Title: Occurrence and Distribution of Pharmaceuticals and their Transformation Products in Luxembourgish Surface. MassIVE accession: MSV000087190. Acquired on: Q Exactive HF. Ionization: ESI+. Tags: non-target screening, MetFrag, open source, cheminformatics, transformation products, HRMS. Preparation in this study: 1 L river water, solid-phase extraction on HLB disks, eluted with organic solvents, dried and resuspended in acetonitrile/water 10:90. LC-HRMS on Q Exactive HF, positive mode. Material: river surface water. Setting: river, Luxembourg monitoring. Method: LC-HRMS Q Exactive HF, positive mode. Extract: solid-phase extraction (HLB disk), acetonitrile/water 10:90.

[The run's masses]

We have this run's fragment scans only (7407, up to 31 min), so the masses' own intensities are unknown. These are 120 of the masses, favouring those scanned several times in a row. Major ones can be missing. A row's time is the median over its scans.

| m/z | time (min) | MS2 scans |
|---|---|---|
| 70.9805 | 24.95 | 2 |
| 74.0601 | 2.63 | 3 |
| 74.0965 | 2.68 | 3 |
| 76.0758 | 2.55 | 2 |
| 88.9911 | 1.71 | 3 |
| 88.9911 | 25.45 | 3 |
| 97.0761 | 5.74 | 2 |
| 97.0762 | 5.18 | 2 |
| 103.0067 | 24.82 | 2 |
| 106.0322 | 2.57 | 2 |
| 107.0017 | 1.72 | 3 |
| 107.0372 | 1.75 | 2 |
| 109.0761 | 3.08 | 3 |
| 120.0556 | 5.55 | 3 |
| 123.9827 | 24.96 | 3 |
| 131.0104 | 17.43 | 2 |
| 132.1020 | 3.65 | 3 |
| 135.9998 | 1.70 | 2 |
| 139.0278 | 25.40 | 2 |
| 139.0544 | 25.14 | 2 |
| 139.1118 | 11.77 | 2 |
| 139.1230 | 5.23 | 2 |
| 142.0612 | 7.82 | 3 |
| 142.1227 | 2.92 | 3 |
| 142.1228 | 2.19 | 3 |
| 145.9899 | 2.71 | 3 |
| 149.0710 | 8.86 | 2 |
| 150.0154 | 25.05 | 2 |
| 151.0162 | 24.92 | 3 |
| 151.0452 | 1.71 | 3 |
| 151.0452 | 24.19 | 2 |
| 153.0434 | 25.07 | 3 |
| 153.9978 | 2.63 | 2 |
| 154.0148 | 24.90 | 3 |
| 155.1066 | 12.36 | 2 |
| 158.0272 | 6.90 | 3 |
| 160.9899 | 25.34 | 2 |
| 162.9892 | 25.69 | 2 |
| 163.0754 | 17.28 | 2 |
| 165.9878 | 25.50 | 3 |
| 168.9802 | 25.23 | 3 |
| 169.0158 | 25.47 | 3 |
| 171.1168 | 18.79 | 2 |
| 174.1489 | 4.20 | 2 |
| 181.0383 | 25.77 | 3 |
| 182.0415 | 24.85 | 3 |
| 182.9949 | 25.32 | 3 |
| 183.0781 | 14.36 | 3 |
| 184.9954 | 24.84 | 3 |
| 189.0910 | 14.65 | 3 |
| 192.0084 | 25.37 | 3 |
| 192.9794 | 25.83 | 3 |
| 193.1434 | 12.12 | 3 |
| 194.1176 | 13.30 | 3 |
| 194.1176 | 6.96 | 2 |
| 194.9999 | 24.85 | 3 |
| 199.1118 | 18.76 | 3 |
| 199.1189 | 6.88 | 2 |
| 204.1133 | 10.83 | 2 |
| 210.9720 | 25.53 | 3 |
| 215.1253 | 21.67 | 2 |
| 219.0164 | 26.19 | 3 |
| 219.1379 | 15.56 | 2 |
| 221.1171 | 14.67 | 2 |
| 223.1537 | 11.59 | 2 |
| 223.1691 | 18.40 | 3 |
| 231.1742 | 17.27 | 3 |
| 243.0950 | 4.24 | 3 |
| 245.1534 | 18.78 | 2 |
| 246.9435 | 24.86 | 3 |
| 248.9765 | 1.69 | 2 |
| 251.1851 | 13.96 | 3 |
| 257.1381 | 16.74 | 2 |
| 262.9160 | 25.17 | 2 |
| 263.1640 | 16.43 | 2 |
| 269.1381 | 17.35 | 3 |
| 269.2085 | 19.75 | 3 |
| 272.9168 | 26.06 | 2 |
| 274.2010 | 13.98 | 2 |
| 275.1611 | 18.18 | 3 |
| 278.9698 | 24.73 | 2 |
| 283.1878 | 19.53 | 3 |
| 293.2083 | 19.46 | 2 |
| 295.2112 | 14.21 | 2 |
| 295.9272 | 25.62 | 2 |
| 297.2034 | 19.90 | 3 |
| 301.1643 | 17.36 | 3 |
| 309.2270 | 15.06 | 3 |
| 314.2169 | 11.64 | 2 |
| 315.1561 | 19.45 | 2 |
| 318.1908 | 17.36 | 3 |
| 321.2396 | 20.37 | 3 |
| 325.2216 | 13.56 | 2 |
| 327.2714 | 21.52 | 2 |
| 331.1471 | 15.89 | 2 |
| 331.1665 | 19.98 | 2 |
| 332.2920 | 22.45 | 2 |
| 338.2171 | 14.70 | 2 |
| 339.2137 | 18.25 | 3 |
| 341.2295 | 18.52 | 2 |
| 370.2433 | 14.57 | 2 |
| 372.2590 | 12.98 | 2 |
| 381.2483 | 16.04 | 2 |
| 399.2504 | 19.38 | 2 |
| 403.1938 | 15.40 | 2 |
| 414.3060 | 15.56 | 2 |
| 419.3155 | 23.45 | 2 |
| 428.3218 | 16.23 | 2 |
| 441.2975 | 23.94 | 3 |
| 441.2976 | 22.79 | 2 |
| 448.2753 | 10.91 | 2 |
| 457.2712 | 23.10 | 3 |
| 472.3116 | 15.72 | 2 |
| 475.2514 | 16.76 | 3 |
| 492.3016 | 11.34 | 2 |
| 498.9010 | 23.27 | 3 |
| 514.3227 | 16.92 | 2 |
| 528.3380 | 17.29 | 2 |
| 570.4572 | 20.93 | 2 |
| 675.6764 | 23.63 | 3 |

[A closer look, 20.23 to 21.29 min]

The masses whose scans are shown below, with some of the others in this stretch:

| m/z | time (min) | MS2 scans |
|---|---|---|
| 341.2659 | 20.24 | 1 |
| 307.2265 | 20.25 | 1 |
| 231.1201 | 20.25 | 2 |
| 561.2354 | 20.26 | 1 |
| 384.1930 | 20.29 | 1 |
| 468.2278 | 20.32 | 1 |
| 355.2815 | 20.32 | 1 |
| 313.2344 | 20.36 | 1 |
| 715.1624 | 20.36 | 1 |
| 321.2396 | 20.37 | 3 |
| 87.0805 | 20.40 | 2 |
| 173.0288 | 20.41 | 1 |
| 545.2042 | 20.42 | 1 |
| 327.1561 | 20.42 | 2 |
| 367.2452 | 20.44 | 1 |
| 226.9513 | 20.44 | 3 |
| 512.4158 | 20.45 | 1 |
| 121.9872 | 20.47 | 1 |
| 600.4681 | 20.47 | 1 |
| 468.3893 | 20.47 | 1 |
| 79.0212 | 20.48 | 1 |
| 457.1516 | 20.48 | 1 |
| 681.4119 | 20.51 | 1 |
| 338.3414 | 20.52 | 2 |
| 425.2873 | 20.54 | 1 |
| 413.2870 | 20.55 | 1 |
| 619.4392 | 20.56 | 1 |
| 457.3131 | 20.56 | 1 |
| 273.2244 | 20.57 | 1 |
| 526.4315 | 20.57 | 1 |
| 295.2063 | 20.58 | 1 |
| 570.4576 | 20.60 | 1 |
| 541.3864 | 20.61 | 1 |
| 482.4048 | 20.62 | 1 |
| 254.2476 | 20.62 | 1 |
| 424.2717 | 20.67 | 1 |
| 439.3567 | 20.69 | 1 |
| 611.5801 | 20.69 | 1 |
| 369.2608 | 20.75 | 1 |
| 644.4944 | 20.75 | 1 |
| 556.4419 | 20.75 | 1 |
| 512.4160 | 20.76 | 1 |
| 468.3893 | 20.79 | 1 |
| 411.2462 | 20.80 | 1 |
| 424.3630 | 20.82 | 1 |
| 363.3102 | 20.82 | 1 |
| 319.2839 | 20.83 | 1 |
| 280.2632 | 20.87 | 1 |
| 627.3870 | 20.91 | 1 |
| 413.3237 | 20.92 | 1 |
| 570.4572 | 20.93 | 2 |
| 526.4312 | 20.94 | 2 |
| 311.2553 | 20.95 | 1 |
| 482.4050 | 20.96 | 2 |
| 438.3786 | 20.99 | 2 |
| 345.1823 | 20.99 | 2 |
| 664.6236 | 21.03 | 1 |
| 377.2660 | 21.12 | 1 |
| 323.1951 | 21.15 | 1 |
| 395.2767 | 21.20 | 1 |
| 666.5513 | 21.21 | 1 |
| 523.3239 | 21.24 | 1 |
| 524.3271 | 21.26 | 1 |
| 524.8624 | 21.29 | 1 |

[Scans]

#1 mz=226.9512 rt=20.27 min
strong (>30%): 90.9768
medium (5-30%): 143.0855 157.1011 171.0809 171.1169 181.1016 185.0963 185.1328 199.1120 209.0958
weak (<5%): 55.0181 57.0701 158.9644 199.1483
Reads as salt cluster ion. Confidence 0.97.

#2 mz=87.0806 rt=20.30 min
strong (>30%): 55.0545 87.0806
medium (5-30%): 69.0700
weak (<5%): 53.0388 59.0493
C5H11O+; most likely C5H10O as [M+H]+. No structure assigned. Confidence 1.00. Likely class: Organooxygen compounds.
Annotated peaks: 55.0545: C4H7+; 69.0700: C5H9+; 87.0806: C5H11O+ precursor
Candidates for C5H10O [M+H]+, with the chance of each: Pentanal, CCCCC=O, p=0.06; 2-Pentanone, CCCC(C)=O, p=0.05; Isovaleraldehyde, CC(C)CC=O, p=0.05; something else, p=0.84

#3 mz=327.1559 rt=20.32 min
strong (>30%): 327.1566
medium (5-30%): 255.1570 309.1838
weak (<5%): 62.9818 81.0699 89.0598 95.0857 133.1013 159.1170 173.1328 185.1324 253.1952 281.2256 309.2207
Ion formula probably C18H24NaO4+. Confidence 0.69.
Annotated peaks: 81.0699: C6H9+; 95.0857: C7H11+; 133.1013: C10H13+; 159.1170: C12H15+; 173.1328: C13H17+; 185.1324: C14H17+; 327.1566: C18H24NaO4+ precursor
Candidates for C18H24O4 [M+Na]+, with the chance of each: Estetrol, CC12CCC3c4ccc(O)cc4CCC3C1C(O)C(O)C2O, p=0.34; something else, p=0.66

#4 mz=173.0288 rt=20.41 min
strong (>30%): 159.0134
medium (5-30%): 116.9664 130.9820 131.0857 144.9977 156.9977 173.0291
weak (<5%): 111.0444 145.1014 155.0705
Mass differences fit C2H4 to 144.9977, C3H6 to 130.9820. No formula scored well. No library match.

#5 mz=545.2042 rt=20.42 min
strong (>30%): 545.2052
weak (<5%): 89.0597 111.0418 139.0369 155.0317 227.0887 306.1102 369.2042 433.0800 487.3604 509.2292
Mass differences fit HCl to 509.2292. Low-mass fragments fit 89.0597 C4H9O2+. Possible markers: 89.0597 (polyethylene glycol unit). No formula scored well. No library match.

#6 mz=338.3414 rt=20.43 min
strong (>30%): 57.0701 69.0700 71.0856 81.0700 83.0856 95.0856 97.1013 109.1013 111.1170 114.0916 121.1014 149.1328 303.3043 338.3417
FA 22:1 amide, C22H43NO, [M+H]+ (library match). Compound class: fatty acid amide.
Annotated peaks: 57.0701: C4H9+; 69.0700: C5H9+; 71.0856: C5H11+; 81.0700: C6H9+; 83.0856: C6H11+; 95.0856: C7H11+; 97.1013: C7H13+; 109.1013: C8H13+; 111.1170: C8H15+; 114.0916: C6H12NO+; 121.1014: C9H13+; 149.1328: C11H17+; 303.3043: C22H39+; 338.3417: C22H44NO+ precursor

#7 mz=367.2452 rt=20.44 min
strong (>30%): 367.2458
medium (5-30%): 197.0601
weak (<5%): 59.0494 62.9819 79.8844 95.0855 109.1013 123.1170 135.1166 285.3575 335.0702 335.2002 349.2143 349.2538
Low-mass fragments fit 135.1166 C10H15+, 123.1170 C9H15+, 109.1013 C8H13+, 95.0855 C7H11+, 59.0494 C3H7O+. No formula scored well. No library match.

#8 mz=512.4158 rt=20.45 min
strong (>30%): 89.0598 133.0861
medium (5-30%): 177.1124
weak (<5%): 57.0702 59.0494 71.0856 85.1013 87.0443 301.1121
C26H58NO8+; most likely C26H54O8 as [M+NH4]+. No structure assigned. Confidence 0.94. Likely class: Organooxygen compounds.
Annotated peaks: 71.0856: C5H11+; 89.0598: C4H9O2+; 133.0861: C6H13O3+; 177.1124: C8H17O4+
Candidates for C26H54O8 [M+NH4]+, with the chance of each: Dodecylheptaglycol, CCCCCCCCCCCCOCCOCCOCCOCCOCCOCCOCCO, p=0.32; CCCCCCCCCCC(C)OCCOCCOCCOCCOCCOCCOCCO (in silico), p=0.04; something else, p=0.64

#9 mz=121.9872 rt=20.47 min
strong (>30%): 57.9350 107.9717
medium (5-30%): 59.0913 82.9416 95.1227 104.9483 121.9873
Reads as inorganic or metal-containing ion. Confidence 0.80.

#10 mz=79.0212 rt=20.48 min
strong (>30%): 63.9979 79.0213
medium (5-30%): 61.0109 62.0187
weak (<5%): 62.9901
[M+H]+ of C2H6OS: Dimethyl sulfoxide, C[S+](C)[O-]. Confidence 0.90.
Annotated peaks: 61.0109: C2H5S+; 79.0213: C2H7OS+ precursor
Candidates for C2H6OS [M+H]+, with the chance of each: Dimethyl sulfoxide, C[S+](C)[O-], p=0.90; something else, p=0.10

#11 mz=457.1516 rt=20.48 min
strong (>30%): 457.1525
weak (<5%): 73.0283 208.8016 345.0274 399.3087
Ion formula probably C24H26ClN2O5+. Confidence 0.60.
Annotated peaks: 73.0283: C3H5O2+; 345.0274: C16H10ClN2O5+; 457.1525: C24H26ClN2O5+ precursor
Candidates for C24H25ClN2O5 [M+H]+, with the chance of each: CCCCCCCCOc1ccc(C=C2N=C(c3ccc(Cl)c([N+](=O)[O-])c3)OC2=O)cc1, p=0.04; CCCCCCCCOc1ccc(C=C2N=C(c3cc(Cl)cc([N+](=O)[O-])c3)OC2=O)cc1, p=0.03; CCCCCCCCOc1ccc(C=C2N=C(c3ccc([N+](=O)[O-])cc3Cl)OC2=O)cc1, p=0.03; something else, p=0.90

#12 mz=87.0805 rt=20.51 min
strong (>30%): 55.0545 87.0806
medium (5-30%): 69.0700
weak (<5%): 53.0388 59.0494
C5H11O+; most likely C5H10O as [M+H]+. No structure assigned. Confidence 1.00. Likely class: Organooxygen compounds.
Annotated peaks: 53.0388: C4H5+; 55.0545: C4H7+; 69.0700: C5H9+; 87.0806: C5H11O+ precursor
Candidates for C5H10O [M+H]+, with the chance of each: Pentanal, CCCCC=O, p=0.06; 2-Pentanone, CCCC(C)=O, p=0.05; Isovaleraldehyde, CC(C)CC=O, p=0.05; something else, p=0.84

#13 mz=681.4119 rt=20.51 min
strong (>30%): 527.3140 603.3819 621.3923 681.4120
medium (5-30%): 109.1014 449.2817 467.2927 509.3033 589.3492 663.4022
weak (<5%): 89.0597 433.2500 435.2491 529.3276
Tentatively Fucoxanthin, CC(=O)OC1CC(C)(C)C(=C=CC(C)=CC=CC(C)=CC=CC=C(C)C=CC=C(C)C(=O)CC23OC2(C)CC(O)CC3(C)C)C(C)(O)C1 (C42H58O6, [M+Na]+). Confidence 0.57. Likely class: Prenol lipids.
Annotated peaks: 109.1014: C8H13+; 433.2500: C30H34NaO+; 449.2817: C31H38NaO+; 467.2927: C31H40NaO2+; 509.3033: C33H42NaO3+; 529.3276: C33H46NaO4+; 589.3492: C35H50NaO6+; 621.3923: C40H54NaO4+; 663.4022: C42H56NaO5+; 681.4120: C42H58NaO6+ precursor
Candidates for C42H58O6 [M+Na]+, with the chance of each: Fucoxanthin, CC(=O)OC1CC(C)(C)C(=C=CC(C)=CC=CC(C)=CC=CC=C(C)C=CC=C(C)C(=O)CC23OC2(C)CC(O)CC3(C)C)C(C)(O)C1, p=0.57; something else, p=0.43

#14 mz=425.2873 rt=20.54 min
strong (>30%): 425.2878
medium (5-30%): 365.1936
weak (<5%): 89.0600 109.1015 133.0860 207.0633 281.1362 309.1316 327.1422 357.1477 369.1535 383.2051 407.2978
Ion formula probably C22H42NaO6+. This ion alone may not settle the call.

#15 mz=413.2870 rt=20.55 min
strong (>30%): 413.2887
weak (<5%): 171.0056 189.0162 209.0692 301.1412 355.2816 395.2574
The ion is C21H42NaO6+. This ion alone may not settle the call.

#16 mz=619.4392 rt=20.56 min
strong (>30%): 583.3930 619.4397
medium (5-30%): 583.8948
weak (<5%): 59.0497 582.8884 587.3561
The ion is C31H64NaO10+. This ion alone may not settle the call.

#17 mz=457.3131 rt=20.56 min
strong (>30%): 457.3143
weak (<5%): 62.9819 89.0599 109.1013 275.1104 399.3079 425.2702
Ion formula probably C23H46NaO7+. Confidence 0.52.
Annotated peaks: 89.0599: C4H9O2+; 109.1013: C8H13+; 275.1104: C10H20NaO7+; 399.3079: C21H44NaO5+; 457.3143: C23H46NaO7+ precursor
Candidates for C23H46O7 [M+Na]+, with the chance of each: CCCCCCCCCCCCCOCCOCCOCCOCCOCC(=O)O, p=0.34; something else, p=0.66

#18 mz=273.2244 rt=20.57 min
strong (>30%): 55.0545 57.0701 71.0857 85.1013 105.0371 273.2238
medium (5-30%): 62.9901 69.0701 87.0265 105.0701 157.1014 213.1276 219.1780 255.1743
C16H33OS+; most likely C16H32OS as [M+H]+. No structure assigned. Confidence 0.79.
Annotated peaks: 55.0545: C4H7+; 57.0701: C4H9+; 62.9901: CH3OS+; 69.0701: C5H9+; 71.0857: C5H11+; 85.1013: C6H13+; 87.0265: C4H7S+; 105.0371: C4H9OS+; 219.1780: C12H27OS+; 273.2238: C16H33OS+ precursor

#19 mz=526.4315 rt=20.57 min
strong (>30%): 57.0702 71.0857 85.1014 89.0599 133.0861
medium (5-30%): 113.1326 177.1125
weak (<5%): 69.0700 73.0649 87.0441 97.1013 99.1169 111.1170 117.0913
Tentatively CCCCCCCCCCCCCOCCOCCOCCOCCOCCOCCOCCO or a related isomer (C27H56O8, [M+NH4]+). Confidence 0.69. Likely class: Organooxygen compounds.
Annotated peaks: 57.0702: C4H9+; 71.0857: C5H11+; 85.1014: C6H13+; 87.0441: C4H7O2+; 113.1326: C8H17+

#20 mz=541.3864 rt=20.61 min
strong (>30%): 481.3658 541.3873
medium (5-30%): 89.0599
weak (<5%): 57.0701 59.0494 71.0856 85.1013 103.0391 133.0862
C32H54NaO5+; most likely C32H54O5 as [M+Na]+. No structure assigned. Confidence 0.94.
Annotated peaks: 59.0494: C3H7O+; 71.0856: C5H11+; 103.0391: C4H7O3+; 481.3658: C30H50NaO3+; 541.3873: C32H54NaO5+ precursor

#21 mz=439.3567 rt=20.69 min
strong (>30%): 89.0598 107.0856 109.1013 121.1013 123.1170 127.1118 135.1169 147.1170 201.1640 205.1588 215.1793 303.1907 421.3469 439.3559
The ion is C30H47O2+. Confidence 1.00.
Annotated peaks: 107.0856: C8H11+; 109.1013: C8H13+; 121.1013: C9H13+; 123.1170: C9H15+; 127.1118: C8H15O+; 135.1169: C10H15+; 147.1170: C11H15+; 201.1640: C15H21+; 205.1588: C14H21O+; 215.1793: C16H23+; 421.3469: C30H45O+; 439.3559: C30H47O2+ precursor

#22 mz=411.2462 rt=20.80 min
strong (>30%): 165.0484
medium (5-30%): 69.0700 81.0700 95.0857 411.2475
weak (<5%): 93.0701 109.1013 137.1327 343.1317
Low-mass fragments fit 95.0857 C7H11+, 81.0700 C6H9+, 69.0700 C5H9+. Formula candidates: C25H35N2OS+ 0.32. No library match.

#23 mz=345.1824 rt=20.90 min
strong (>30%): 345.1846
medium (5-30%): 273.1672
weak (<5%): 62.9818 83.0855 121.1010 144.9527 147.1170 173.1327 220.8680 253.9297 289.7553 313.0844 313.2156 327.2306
Low-mass fragments fit 173.1327 C13H17+, 147.1170 C11H15+, 121.1010 C9H13+, 83.0855 C6H11+. No formula scored well. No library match.

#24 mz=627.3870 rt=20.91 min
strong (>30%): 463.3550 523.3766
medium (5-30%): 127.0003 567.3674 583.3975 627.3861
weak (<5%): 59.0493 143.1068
C35H56NaO8+; most likely C35H56O8 as [M+Na]+. No structure assigned. Confidence 1.00. Likely class: Prenol lipids.
Annotated peaks: 127.0003: C3H4NaO4+; 463.3550: C30H48NaO2+; 567.3674: C33H52NaO6+; 583.3975: C34H56NaO6+; 627.3861: C35H56NaO8+ precursor
Candidates for C35H56O8 [M+Na]+, with the chance of each: Papyriferic acid, CC(=O)OC1CC2C3(C)CCC(OC(=O)CC(=O)O)C(C)(C)C3CCC2(C)C2(C)CCC(C3(C)CCC(C(C)(C)O)O3)C12, p=0.48; CC(=O)OC1CC2C3(C)CCC(OC(=O)CC(=O)O)C(C)(C)C3CCC2(C)C2(C)CCC(O)(C(C)(O)CCC=C(C)C)C12, p=0.05; something else, p=0.47

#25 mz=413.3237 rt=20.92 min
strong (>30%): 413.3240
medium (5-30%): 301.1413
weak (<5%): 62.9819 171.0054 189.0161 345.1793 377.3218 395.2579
Ion formula probably C22H46NaO5+. This ion alone may not settle the call.

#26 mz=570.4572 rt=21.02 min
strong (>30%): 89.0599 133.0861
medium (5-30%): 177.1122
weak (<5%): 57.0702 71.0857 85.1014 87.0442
C29H64NO9+; most likely C29H60O9 as [M+NH4]+. No structure assigned. Confidence 0.94. Likely class: Organooxygen compounds.
Annotated peaks: 57.0702: C4H9+; 71.0857: C5H11+; 89.0599: C4H9O2+; 133.0861: C6H13O3+; 177.1122: C8H17O4+
Candidates for C29H60O9 [M+NH4]+, with the chance of each: CCCCCCCCCCCC(C)OCCOCCOCCOCCOCCOCCOCCOCCO, p=0.26; CCCCCCCCCCCCCOCCOCCOCCOCCOCCOCCOCCOCCO, p=0.14; CCCCCCCCCCC(CC)OCCOCCOCCOCCOCCOCCOCCOCCO (in silico), p=0.04; CCCCCCC(CCCCCC)OCCOCCOCCOCCOCCOCCOCCOCCO (in silico), p=0.03; something else, p=0.53

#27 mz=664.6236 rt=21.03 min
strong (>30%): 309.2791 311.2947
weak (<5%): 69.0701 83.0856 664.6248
The ion is C42H82NO4+. Confidence 0.98.
Annotated peaks: 309.2791: C20H37O2+; 311.2947: C20H39O2+; 664.6248: C42H82NO4+ precursor

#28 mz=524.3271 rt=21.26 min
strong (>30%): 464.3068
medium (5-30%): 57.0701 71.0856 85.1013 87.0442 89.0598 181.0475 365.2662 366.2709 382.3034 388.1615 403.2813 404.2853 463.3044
The ion is C27H48NaO8+. What was isolated is the M+1 isotope of that ion.

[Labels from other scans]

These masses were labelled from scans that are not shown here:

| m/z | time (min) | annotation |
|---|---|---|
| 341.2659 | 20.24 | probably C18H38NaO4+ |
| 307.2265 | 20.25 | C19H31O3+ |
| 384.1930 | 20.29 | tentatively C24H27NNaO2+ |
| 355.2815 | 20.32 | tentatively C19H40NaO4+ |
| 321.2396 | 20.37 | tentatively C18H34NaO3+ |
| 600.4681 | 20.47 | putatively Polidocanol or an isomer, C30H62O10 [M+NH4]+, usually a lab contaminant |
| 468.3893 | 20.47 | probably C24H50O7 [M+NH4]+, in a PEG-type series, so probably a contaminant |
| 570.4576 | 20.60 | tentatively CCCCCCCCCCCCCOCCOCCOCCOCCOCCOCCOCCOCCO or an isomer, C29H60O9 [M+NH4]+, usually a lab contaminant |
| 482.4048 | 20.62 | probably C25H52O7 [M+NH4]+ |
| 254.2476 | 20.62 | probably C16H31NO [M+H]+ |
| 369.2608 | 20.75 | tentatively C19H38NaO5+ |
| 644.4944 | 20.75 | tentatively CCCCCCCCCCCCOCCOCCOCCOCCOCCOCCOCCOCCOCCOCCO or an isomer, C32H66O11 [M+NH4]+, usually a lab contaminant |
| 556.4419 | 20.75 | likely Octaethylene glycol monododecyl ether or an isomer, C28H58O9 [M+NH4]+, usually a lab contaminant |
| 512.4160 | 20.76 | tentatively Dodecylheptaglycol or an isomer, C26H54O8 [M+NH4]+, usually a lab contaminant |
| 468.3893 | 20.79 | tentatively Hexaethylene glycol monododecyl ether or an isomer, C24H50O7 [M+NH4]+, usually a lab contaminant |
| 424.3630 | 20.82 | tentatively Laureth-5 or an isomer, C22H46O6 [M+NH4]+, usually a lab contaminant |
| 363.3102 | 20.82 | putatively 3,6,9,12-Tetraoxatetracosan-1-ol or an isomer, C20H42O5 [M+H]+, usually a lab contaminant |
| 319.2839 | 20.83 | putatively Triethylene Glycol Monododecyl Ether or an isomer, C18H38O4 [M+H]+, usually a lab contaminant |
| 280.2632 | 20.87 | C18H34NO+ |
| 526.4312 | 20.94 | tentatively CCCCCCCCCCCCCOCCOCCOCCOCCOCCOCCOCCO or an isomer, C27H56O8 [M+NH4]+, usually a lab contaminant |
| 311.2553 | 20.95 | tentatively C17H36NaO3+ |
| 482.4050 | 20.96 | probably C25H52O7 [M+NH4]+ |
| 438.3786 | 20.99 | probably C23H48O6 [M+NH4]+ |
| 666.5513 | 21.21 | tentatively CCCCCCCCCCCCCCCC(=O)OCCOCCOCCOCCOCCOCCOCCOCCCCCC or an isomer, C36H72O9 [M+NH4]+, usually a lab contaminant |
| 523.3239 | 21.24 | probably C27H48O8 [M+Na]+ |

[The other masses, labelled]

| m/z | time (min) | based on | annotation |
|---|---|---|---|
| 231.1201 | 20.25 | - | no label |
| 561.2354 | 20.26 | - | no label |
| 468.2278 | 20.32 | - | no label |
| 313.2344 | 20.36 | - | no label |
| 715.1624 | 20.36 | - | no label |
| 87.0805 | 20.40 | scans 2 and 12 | probably C5H10O [M+H]+ |
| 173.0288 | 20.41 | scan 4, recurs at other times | no label (perhaps background, or a peak's tail) |
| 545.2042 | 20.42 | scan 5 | no label |
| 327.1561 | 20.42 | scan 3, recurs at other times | tentatively C18H24NaO4+ (perhaps background, or a peak's tail) |
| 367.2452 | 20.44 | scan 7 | no label |
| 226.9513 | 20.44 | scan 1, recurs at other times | probably a salt cluster ion (perhaps background, or a peak's tail) |
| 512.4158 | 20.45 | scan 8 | probably C26H54O8 [M+NH4]+, in a PEG-type series, so probably a contaminant |
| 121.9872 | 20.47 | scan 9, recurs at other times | probably an inorganic or metal-containing ion (perhaps background, or a peak's tail) |
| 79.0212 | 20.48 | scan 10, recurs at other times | Dimethyl sulfoxide, C2H6OS [M+H]+, usually a lab contaminant (perhaps background, or a peak's tail) |
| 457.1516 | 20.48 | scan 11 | tentatively C24H26ClN2O5+ |
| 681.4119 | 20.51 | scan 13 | tentatively Fucoxanthin, C42H58O6 [M+Na]+ |
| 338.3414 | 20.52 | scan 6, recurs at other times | putatively FA 22:1 amide, C22H43NO [M+H]+, usually a lab contaminant (perhaps background, or a peak's tail) |
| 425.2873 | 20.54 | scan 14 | tentatively C22H42NaO6+ |
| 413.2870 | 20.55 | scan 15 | probably C21H42NaO6+ |
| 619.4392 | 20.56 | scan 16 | probably C31H64NaO10+ |
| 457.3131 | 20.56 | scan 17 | tentatively C23H46NaO7+ |
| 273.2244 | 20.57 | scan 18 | probably C16H32OS [M+H]+ |
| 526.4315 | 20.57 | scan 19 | tentatively CCCCCCCCCCCCCOCCOCCOCCOCCOCCOCCOCCO or an isomer, C27H56O8 [M+NH4]+, usually a lab contaminant |
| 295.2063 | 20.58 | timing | probably [M+Na]+ of the molecule that gives 273.2244 (C16H32OS) |
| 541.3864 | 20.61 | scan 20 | probably C32H54O5 [M+Na]+ |
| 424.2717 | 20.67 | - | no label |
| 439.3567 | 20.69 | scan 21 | C30H47O2+ |
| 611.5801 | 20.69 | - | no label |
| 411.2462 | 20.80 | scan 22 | no label |
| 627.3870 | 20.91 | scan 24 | probably C35H56O8 [M+Na]+ |
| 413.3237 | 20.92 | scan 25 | tentatively C22H46NaO5+ |
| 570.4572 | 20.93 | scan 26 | probably C29H60O9 [M+NH4]+ |
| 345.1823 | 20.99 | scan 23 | no label |
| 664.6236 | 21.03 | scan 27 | C42H82NO4+ |
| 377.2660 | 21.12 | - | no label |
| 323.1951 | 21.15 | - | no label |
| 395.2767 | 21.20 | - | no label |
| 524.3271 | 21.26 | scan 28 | perhaps an isotope peak of C27H48NaO8+ |
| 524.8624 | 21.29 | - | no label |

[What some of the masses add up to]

- At 20.57 min, 2 masses probably come from one molecule, C16H32OS: 273.2244 [M+H]+ and 295.2063 [M+Na]+.